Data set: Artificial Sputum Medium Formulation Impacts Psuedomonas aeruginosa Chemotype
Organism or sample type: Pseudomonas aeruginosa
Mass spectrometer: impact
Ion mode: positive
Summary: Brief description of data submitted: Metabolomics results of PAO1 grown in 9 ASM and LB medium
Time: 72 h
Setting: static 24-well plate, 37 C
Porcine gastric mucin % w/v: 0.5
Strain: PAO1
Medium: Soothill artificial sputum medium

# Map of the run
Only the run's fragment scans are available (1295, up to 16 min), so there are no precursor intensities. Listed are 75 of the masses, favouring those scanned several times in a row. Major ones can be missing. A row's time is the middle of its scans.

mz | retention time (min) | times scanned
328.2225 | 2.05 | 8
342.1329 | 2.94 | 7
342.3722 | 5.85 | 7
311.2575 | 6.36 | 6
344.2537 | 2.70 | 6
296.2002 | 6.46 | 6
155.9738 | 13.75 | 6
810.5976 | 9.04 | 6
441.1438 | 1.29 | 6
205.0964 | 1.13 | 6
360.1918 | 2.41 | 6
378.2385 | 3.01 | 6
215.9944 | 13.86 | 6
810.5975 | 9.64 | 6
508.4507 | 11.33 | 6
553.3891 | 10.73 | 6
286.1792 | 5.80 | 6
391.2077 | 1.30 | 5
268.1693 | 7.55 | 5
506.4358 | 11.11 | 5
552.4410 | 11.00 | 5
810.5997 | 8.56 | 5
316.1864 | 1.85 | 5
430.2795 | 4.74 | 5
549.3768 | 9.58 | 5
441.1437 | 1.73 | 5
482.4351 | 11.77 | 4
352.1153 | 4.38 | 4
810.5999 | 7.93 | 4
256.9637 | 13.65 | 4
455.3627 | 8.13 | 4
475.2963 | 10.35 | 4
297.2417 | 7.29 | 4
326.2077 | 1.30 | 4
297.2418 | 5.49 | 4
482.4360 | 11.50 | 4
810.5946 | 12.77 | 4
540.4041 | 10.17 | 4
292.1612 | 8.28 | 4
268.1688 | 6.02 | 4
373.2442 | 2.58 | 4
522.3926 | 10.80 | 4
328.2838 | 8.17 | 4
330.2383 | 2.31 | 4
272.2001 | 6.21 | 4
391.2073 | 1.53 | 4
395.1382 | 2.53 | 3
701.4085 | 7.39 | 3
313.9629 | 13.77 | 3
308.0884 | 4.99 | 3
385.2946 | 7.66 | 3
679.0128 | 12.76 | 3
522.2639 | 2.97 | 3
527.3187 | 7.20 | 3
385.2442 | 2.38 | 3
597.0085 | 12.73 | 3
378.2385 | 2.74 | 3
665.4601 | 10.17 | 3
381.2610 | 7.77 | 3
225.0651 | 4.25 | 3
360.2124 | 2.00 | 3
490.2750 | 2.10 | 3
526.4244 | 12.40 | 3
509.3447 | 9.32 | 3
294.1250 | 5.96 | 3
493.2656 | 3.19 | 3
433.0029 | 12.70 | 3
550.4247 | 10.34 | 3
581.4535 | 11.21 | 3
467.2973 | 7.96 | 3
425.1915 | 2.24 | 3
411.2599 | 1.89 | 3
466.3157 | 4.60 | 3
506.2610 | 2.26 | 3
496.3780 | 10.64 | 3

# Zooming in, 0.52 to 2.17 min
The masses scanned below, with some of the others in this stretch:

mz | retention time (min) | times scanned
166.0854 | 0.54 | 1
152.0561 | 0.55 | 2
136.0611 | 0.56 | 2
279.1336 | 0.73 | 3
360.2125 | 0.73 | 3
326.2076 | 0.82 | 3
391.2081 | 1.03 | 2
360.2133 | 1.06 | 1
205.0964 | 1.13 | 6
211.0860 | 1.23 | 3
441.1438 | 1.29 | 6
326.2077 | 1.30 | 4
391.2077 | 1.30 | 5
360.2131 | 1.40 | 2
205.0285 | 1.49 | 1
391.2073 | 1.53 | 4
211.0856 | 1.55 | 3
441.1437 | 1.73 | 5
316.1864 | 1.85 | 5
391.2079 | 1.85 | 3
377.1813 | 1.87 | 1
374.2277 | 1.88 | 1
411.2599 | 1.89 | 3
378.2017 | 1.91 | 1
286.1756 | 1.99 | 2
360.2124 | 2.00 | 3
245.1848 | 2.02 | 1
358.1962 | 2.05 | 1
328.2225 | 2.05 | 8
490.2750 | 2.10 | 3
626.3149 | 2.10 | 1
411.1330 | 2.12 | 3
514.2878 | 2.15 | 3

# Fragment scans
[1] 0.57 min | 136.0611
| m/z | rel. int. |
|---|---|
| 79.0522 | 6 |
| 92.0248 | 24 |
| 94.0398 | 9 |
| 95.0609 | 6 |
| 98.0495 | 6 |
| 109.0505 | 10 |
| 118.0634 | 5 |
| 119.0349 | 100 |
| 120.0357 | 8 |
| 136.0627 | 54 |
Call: Peaks explained: 119.0349 C5H3N4+, 92.0248 C4H2N3+. Composition C5H6N5+; not identified further.

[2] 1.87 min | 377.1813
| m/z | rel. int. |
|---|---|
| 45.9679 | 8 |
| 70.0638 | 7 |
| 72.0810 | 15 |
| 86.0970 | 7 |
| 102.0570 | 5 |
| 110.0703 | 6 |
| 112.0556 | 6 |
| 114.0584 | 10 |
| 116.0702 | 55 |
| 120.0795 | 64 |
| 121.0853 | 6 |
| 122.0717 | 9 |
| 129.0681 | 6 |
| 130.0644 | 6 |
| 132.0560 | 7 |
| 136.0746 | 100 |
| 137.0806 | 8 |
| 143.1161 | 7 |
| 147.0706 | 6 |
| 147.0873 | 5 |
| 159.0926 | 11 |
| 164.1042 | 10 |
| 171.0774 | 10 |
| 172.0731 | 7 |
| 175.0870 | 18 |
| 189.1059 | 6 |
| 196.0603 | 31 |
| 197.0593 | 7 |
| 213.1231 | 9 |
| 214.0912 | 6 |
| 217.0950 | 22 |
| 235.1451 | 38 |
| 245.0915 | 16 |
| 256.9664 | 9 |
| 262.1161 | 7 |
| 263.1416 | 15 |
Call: Fragments: 136.0746 C8H10NO+, 120.0795 C8H10N+, 116.0702 C5H10NO2+. [M+H]+ of C18H24N4O5; a weak lead is Phe-Asn-Pro, NC(=O)CC(NC(=O)C(N)Cc1ccccc1)C(=O)N1CCCC1C(=O)O or something close to it.

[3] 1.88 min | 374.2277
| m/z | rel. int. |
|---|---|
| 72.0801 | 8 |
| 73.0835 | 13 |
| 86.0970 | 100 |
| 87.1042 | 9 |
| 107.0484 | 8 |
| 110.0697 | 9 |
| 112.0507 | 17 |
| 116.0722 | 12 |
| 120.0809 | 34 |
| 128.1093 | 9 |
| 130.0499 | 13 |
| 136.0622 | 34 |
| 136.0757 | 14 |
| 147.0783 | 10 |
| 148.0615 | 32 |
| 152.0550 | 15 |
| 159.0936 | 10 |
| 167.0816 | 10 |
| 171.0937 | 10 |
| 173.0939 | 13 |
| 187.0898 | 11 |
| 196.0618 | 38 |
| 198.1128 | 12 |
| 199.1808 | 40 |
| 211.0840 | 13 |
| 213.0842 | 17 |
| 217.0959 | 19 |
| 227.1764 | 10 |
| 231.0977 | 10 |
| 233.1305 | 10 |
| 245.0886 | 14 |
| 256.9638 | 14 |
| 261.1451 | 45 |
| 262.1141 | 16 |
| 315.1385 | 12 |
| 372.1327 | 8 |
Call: Likely formula C17H31N3O6 ([M+H]+, ion C17H32N3O6+).
Candidates for C17H31N3O6 [M+H]+, with the chance of each:
  Leu-Leu-Glu, CC(C)CC(N)C(=O)NC(CC(C)C)C(=O)NC(CCC(=O)O)C(=O)O 0.22
  Ile-Ile-Glu, CCC(C)C(N)C(=O)NC(C(=O)NC(CCC(=O)O)C(=O)O)C(C)CC 0.13
  Ile-Leu-Glu, CCC(C)C(N)C(=O)NC(CC(C)C)C(=O)NC(CCC(=O)O)C(=O)O 0.07
  Leu-Ile-Glu, CCC(C)C(NC(=O)C(N)CC(C)C)C(=O)NC(CCC(=O)O)C(=O)O 0.06
  none of these 0.52

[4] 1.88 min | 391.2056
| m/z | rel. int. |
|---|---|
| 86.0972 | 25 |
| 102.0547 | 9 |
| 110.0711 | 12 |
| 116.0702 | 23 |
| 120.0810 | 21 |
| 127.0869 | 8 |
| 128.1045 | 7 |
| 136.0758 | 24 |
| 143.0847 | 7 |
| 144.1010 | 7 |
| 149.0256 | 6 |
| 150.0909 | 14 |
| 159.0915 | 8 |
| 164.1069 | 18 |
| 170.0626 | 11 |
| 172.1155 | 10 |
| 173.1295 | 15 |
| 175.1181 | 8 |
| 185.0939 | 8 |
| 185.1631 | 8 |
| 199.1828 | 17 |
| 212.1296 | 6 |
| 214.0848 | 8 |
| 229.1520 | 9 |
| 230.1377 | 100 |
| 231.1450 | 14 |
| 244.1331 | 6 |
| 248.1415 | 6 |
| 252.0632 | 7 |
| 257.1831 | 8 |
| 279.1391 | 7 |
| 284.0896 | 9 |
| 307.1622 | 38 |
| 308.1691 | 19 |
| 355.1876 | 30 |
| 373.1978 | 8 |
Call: Likely formula C17H30N2O8 ([M+H]+, ion C17H31N2O8+). A better scan would help confirm this.

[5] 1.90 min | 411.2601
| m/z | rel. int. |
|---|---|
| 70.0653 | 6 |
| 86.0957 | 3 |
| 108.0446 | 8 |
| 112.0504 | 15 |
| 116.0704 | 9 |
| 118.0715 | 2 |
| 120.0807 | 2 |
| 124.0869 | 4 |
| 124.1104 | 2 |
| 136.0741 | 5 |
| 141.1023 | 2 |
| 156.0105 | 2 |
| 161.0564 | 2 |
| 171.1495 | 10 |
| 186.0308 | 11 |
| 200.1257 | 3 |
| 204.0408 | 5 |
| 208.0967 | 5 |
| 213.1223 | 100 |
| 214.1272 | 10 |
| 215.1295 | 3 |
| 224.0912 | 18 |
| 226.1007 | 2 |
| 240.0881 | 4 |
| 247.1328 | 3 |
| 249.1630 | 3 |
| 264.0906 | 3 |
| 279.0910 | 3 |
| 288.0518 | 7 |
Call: Fragment formulas: 224.0912 C11H14NO4+, 213.1223 C10H17N2O3+. [M+H]+ of C20H34N4O5; a weak lead is CC(C)C(N)C(=O)NC(C(=O)N1CCCC1C(=O)N1CCCC1C(=O)O)C(C)C or something close to it. Likely class: Polypeptides.

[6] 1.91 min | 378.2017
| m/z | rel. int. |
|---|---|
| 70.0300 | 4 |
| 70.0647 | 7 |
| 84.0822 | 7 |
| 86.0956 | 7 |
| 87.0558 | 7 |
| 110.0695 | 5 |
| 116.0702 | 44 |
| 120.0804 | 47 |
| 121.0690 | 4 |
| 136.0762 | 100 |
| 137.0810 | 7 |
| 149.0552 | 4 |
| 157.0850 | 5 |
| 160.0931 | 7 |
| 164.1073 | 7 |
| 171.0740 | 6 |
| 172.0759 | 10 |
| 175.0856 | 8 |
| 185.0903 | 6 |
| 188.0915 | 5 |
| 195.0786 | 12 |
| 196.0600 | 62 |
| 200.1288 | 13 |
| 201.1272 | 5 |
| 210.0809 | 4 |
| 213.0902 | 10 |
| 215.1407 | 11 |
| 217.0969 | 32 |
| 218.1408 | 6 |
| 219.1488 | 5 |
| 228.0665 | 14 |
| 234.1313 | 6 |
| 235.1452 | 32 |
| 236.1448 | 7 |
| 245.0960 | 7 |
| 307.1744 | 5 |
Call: Fragments: 196.0600 C9H10NO4+, 136.0762 C8H10NO+. [M+H]+ of C19H27N3O5; a weak lead is Tyr-Val-Pro, CC(C)C(NC(=O)C(N)Cc1ccc(O)cc1)C(=O)N1CCCC1C(=O)O or something close to it.
Candidates for C19H27N3O5 [M+H]+, with the chance of each:
  Tyr-Val-Pro, CC(C)C(NC(=O)C(N)Cc1ccc(O)cc1)C(=O)N1CCCC1C(=O)O 0.40
  Val-Tyr-Pro, CC(C)C(N)C(=O)NC(Cc1ccc(O)cc1)C(=O)N1CCCC1C(=O)O 0.08
  none of these 0.52

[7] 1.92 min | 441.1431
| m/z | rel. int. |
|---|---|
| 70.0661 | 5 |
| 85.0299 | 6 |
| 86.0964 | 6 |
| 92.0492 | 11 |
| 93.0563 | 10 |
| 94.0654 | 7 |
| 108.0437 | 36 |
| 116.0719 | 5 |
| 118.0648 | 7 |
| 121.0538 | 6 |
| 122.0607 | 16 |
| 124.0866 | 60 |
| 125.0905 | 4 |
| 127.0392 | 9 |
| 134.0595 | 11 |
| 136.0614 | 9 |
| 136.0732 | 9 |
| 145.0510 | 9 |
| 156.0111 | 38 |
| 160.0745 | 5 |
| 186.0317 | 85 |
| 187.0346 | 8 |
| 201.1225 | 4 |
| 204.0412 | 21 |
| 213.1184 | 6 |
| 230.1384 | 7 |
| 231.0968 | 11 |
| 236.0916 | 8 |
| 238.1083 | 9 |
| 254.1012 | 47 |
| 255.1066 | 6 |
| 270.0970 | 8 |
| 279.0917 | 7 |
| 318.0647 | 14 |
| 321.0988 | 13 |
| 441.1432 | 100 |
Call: Peaks explained: 254.1012 C12H16NO5+, 186.0317 C6H8N3O2S+, 156.0111 C6H6NO2S+, 124.0866 C6H10N3+. Likely Cc1cc(C)nc(NS(=O)(=O)c2ccc(NC3OC(CO)C(O)C(O)C3O)cc2)n1 (C18H24N4O7S, [M+H]+). Likely class: Benzene and substituted derivatives.
Candidates for C18H24N4O7S [M+H]+, with the chance of each:
  Cc1cc(C)nc(NS(=O)(=O)c2ccc(NC3OC(CO)C(O)C(O)C3O)cc2)n1 0.77
  none of these 0.23

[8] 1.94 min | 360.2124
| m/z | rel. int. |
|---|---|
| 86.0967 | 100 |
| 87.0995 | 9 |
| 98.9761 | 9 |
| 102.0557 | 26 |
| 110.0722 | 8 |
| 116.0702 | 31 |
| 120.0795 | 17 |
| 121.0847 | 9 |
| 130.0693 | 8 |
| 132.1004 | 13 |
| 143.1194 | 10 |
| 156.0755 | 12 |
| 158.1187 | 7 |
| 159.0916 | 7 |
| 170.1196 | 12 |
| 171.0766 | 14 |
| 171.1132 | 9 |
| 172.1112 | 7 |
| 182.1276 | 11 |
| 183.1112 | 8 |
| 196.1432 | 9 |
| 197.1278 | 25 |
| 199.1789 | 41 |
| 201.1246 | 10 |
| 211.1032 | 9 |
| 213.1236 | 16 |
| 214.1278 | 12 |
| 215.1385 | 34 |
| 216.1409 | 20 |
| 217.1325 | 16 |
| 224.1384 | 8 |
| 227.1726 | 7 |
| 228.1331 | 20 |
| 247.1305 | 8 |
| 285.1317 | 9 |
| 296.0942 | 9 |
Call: Likely formula C16H29N3O6 ([M+H]+, ion C16H30N3O6+). A better scan would help confirm this.

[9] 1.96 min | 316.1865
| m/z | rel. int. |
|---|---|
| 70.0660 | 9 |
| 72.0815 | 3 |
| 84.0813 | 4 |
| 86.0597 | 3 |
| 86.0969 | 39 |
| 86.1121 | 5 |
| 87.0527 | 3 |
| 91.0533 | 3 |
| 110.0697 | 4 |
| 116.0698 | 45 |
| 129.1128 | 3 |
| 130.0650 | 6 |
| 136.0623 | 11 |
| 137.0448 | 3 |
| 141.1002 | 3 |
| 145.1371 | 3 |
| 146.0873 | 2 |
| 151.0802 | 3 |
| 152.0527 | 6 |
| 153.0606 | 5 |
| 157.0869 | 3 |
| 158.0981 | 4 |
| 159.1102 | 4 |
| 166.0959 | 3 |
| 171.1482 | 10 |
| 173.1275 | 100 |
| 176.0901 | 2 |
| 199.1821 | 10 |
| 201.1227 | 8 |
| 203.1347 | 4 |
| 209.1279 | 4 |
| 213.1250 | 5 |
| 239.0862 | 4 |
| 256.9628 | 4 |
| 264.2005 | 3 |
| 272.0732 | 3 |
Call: Likely formula C14H25N3O5 ([M+H]+, ion C14H26N3O5+). A better scan would help confirm this.
Candidates for C14H25N3O5 [M+H]+, with the chance of each:
  Ser-Leu-Pro, CC(C)CC(NC(=O)C(N)CO)C(=O)N1CCCC1C(=O)O 0.07
  Ser-Ile-Pro, CCC(C)C(NC(=O)C(N)CO)C(=O)N1CCCC1C(=O)O 0.07
  Leu-Ser-Pro, CC(C)CC(N)C(=O)NC(CO)C(=O)N1CCCC1C(=O)O 0.04
  Thr-Val-Pro, CC(C)C(NC(=O)C(N)C(C)O)C(=O)N1CCCC1C(=O)O 0.04
  none of these 0.78

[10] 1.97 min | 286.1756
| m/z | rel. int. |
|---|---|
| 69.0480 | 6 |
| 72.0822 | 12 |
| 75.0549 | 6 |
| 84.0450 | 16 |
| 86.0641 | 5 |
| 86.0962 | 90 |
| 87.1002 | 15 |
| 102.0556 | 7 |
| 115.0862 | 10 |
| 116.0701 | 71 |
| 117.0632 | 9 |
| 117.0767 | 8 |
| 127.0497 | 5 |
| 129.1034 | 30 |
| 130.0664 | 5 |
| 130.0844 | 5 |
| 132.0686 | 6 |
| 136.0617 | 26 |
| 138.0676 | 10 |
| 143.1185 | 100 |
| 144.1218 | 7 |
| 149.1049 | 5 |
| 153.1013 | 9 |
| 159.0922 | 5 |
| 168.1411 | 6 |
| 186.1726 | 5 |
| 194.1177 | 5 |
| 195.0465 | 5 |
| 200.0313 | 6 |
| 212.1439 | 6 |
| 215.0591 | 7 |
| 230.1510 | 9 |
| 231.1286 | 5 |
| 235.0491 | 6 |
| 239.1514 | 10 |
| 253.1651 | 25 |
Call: Assigned product ions: 143.1185 C7H15N2O+, 116.0701 C5H10NO2+, 86.0962 C5H12N+. Likely formula C13H23N3O4 ([M+H]+, ion C13H24N3O4+).
Candidates for C13H23N3O4 [M+H]+, with the chance of each:
  Gly-Ile-Pro, CCC(C)C(NC(=O)CN)C(=O)N1CCCC1C(=O)O 0.07
  Gly-Leu-Pro, CC(C)CC(NC(=O)CN)C(=O)N1CCCC1C(=O)O 0.06
  none of these 0.87

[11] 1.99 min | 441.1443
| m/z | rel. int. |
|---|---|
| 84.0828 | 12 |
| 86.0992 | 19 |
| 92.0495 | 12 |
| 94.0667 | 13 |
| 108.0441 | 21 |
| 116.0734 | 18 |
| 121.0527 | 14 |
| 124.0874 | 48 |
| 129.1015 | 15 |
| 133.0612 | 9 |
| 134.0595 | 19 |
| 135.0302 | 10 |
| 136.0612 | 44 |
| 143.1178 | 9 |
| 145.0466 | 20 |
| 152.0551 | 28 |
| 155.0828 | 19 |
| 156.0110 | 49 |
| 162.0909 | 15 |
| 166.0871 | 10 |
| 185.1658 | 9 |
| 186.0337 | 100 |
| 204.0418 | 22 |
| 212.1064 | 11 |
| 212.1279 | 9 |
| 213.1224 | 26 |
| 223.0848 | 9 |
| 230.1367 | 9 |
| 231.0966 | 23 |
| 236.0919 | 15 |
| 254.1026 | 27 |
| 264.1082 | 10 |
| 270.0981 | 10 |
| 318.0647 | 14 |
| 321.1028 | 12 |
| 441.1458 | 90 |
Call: [M+H]+ of C18H24N4O7S; best candidate, uncertain: Cc1cc(C)nc(NS(=O)(=O)c2ccc(NC3OC(CO)C(O)C(O)C3O)cc2)n1. A better scan would help confirm this.
Candidates for C18H24N4O7S [M+H]+, with the chance of each:
  Cc1cc(C)nc(NS(=O)(=O)c2ccc(NC3OC(CO)C(O)C(O)C3O)cc2)n1 0.66
  none of these 0.34

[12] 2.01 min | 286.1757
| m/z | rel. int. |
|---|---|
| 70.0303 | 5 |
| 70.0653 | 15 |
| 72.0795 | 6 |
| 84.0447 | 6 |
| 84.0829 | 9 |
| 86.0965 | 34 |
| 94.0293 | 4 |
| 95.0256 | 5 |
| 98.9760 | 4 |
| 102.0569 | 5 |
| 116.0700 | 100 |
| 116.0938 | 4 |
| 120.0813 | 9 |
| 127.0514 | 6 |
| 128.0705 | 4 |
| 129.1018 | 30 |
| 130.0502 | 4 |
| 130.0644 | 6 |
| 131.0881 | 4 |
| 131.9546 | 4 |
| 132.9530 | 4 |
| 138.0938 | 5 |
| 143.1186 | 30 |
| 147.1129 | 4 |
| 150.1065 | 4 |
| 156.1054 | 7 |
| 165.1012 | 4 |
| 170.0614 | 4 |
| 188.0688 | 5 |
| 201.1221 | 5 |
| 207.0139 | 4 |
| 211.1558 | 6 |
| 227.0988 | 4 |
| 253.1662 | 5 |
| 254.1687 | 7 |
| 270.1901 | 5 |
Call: Likely formula C13H23N3O4 ([M+H]+, ion C13H24N3O4+). A better scan would help confirm this.
Candidates for C13H23N3O4 [M+H]+, with the chance of each:
  Gly-Ile-Pro, CCC(C)C(NC(=O)CN)C(=O)N1CCCC1C(=O)O 0.05
  CC(C)CC(N)C(=O)NCC(=O)N1CCCC1C(=O)O 0.05
  Gly-Leu-Pro, CC(C)CC(NC(=O)CN)C(=O)N1CCCC1C(=O)O 0.03
  none of these 0.87

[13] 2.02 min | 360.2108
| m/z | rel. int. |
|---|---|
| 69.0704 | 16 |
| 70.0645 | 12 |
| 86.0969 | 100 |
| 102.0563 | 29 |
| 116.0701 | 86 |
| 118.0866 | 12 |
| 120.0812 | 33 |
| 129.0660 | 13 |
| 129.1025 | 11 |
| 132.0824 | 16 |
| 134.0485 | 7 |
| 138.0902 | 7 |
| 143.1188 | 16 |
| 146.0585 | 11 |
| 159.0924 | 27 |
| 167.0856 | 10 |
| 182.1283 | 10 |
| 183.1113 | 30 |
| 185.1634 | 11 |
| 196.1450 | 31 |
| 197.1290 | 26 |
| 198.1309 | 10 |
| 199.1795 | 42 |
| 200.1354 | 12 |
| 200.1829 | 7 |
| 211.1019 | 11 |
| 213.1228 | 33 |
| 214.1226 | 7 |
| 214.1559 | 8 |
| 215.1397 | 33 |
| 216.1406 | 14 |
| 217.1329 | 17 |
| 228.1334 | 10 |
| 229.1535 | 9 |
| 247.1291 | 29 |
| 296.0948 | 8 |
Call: Peaks explained: 199.1795 C11H23N2O+, 120.0812 C8H10N+, 116.0701 C5H10NO2+, 86.0969 C5H12N+. Likely formula C16H29N3O6 ([M+H]+, ion C16H30N3O6+).

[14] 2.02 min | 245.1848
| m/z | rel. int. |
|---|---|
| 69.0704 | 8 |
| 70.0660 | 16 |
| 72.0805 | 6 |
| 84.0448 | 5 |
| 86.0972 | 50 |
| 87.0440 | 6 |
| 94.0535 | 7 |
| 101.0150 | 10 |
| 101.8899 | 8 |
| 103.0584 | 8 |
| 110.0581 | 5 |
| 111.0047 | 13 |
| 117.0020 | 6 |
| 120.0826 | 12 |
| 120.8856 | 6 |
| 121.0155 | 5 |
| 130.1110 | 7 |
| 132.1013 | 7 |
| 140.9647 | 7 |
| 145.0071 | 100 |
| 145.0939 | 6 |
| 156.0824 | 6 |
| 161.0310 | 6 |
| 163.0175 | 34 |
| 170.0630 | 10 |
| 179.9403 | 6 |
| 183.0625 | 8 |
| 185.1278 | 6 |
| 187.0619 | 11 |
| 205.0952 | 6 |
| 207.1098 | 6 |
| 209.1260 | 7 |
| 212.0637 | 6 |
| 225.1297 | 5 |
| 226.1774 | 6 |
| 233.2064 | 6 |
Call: Fragment formulas: 86.0972 C5H12N+, 70.0660 C4H8N+, 69.0704 C5H9+. Ion formula probably C12H25N2O3+. Much of the strong signal is not assigned to this ion.

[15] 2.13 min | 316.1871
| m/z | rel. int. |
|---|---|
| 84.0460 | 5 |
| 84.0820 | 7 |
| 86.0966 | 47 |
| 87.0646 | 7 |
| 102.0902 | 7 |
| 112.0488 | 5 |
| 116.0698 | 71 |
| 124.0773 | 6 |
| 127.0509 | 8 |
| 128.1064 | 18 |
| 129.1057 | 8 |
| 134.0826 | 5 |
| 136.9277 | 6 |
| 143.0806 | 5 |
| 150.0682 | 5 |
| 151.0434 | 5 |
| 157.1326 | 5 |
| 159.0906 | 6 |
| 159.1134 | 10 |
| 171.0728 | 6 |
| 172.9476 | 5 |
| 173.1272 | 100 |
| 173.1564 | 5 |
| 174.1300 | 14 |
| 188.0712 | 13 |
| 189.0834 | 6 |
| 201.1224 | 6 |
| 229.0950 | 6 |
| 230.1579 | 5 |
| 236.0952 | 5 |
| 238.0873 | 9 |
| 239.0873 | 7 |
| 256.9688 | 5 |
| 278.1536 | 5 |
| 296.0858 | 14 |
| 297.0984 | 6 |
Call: Likely formula C14H25N3O5 ([M+H]+, ion C14H26N3O5+). A better scan would help confirm this.
Candidates for C14H25N3O5 [M+H]+, with the chance of each:
  Ser-Leu-Pro, CC(C)CC(NC(=O)C(N)CO)C(=O)N1CCCC1C(=O)O 0.07
  Ser-Ile-Pro, CCC(C)C(NC(=O)C(N)CO)C(=O)N1CCCC1C(=O)O 0.06
  Leu-Ser-Pro, CC(C)CC(N)C(=O)NC(CO)C(=O)N1CCCC1C(=O)O 0.04
  Thr-Val-Pro, CC(C)C(NC(=O)C(N)C(C)O)C(=O)N1CCCC1C(=O)O 0.03
  none of these 0.80

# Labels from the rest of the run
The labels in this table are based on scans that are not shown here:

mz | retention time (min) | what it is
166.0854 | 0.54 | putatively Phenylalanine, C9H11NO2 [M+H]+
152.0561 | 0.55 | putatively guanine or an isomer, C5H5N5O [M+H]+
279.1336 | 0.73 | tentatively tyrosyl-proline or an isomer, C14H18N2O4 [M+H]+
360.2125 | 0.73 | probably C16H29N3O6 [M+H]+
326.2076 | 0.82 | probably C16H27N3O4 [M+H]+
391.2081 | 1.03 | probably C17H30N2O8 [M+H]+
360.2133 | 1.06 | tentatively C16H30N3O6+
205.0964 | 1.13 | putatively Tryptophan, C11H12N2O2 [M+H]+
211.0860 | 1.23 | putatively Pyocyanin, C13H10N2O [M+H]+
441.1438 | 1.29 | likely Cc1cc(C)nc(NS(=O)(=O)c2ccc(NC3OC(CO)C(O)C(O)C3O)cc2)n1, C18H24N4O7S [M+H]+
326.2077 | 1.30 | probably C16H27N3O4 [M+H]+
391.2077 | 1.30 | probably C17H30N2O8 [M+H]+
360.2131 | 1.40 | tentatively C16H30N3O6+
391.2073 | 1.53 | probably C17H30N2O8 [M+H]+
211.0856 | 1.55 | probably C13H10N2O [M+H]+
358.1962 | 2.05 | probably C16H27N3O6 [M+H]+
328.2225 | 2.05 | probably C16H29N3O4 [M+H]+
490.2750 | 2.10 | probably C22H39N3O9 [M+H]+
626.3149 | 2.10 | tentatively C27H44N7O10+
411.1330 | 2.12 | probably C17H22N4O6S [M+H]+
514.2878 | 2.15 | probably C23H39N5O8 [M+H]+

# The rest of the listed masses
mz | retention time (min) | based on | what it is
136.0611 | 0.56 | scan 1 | C5H6N5+
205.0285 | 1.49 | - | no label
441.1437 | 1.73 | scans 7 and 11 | likely Cc1cc(C)nc(NS(=O)(=O)c2ccc(NC3OC(CO)C(O)C(O)C3O)cc2)n1, C18H24N4O7S [M+H]+
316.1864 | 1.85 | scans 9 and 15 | probably C14H25N3O5 [M+H]+
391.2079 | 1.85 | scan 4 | probably C17H30N2O8 [M+H]+
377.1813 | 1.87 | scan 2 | tentatively Phe-Asn-Pro or an isomer, C18H24N4O5 [M+H]+
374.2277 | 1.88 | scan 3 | probably C17H31N3O6 [M+H]+
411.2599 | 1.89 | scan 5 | tentatively CC(C)C(N)C(=O)NC(C(=O)N1CCCC1C(=O)N1CCCC1C(=O)O)C(C)C or an isomer, C20H34N4O5 [M+H]+
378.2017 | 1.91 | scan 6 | tentatively Tyr-Val-Pro or an isomer, C19H27N3O5 [M+H]+
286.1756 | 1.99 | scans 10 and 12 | probably C13H23N3O4 [M+H]+
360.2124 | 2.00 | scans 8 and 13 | probably C16H29N3O6 [M+H]+
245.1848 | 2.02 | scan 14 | tentatively C12H25N2O3+ (the spectrum may be mixed)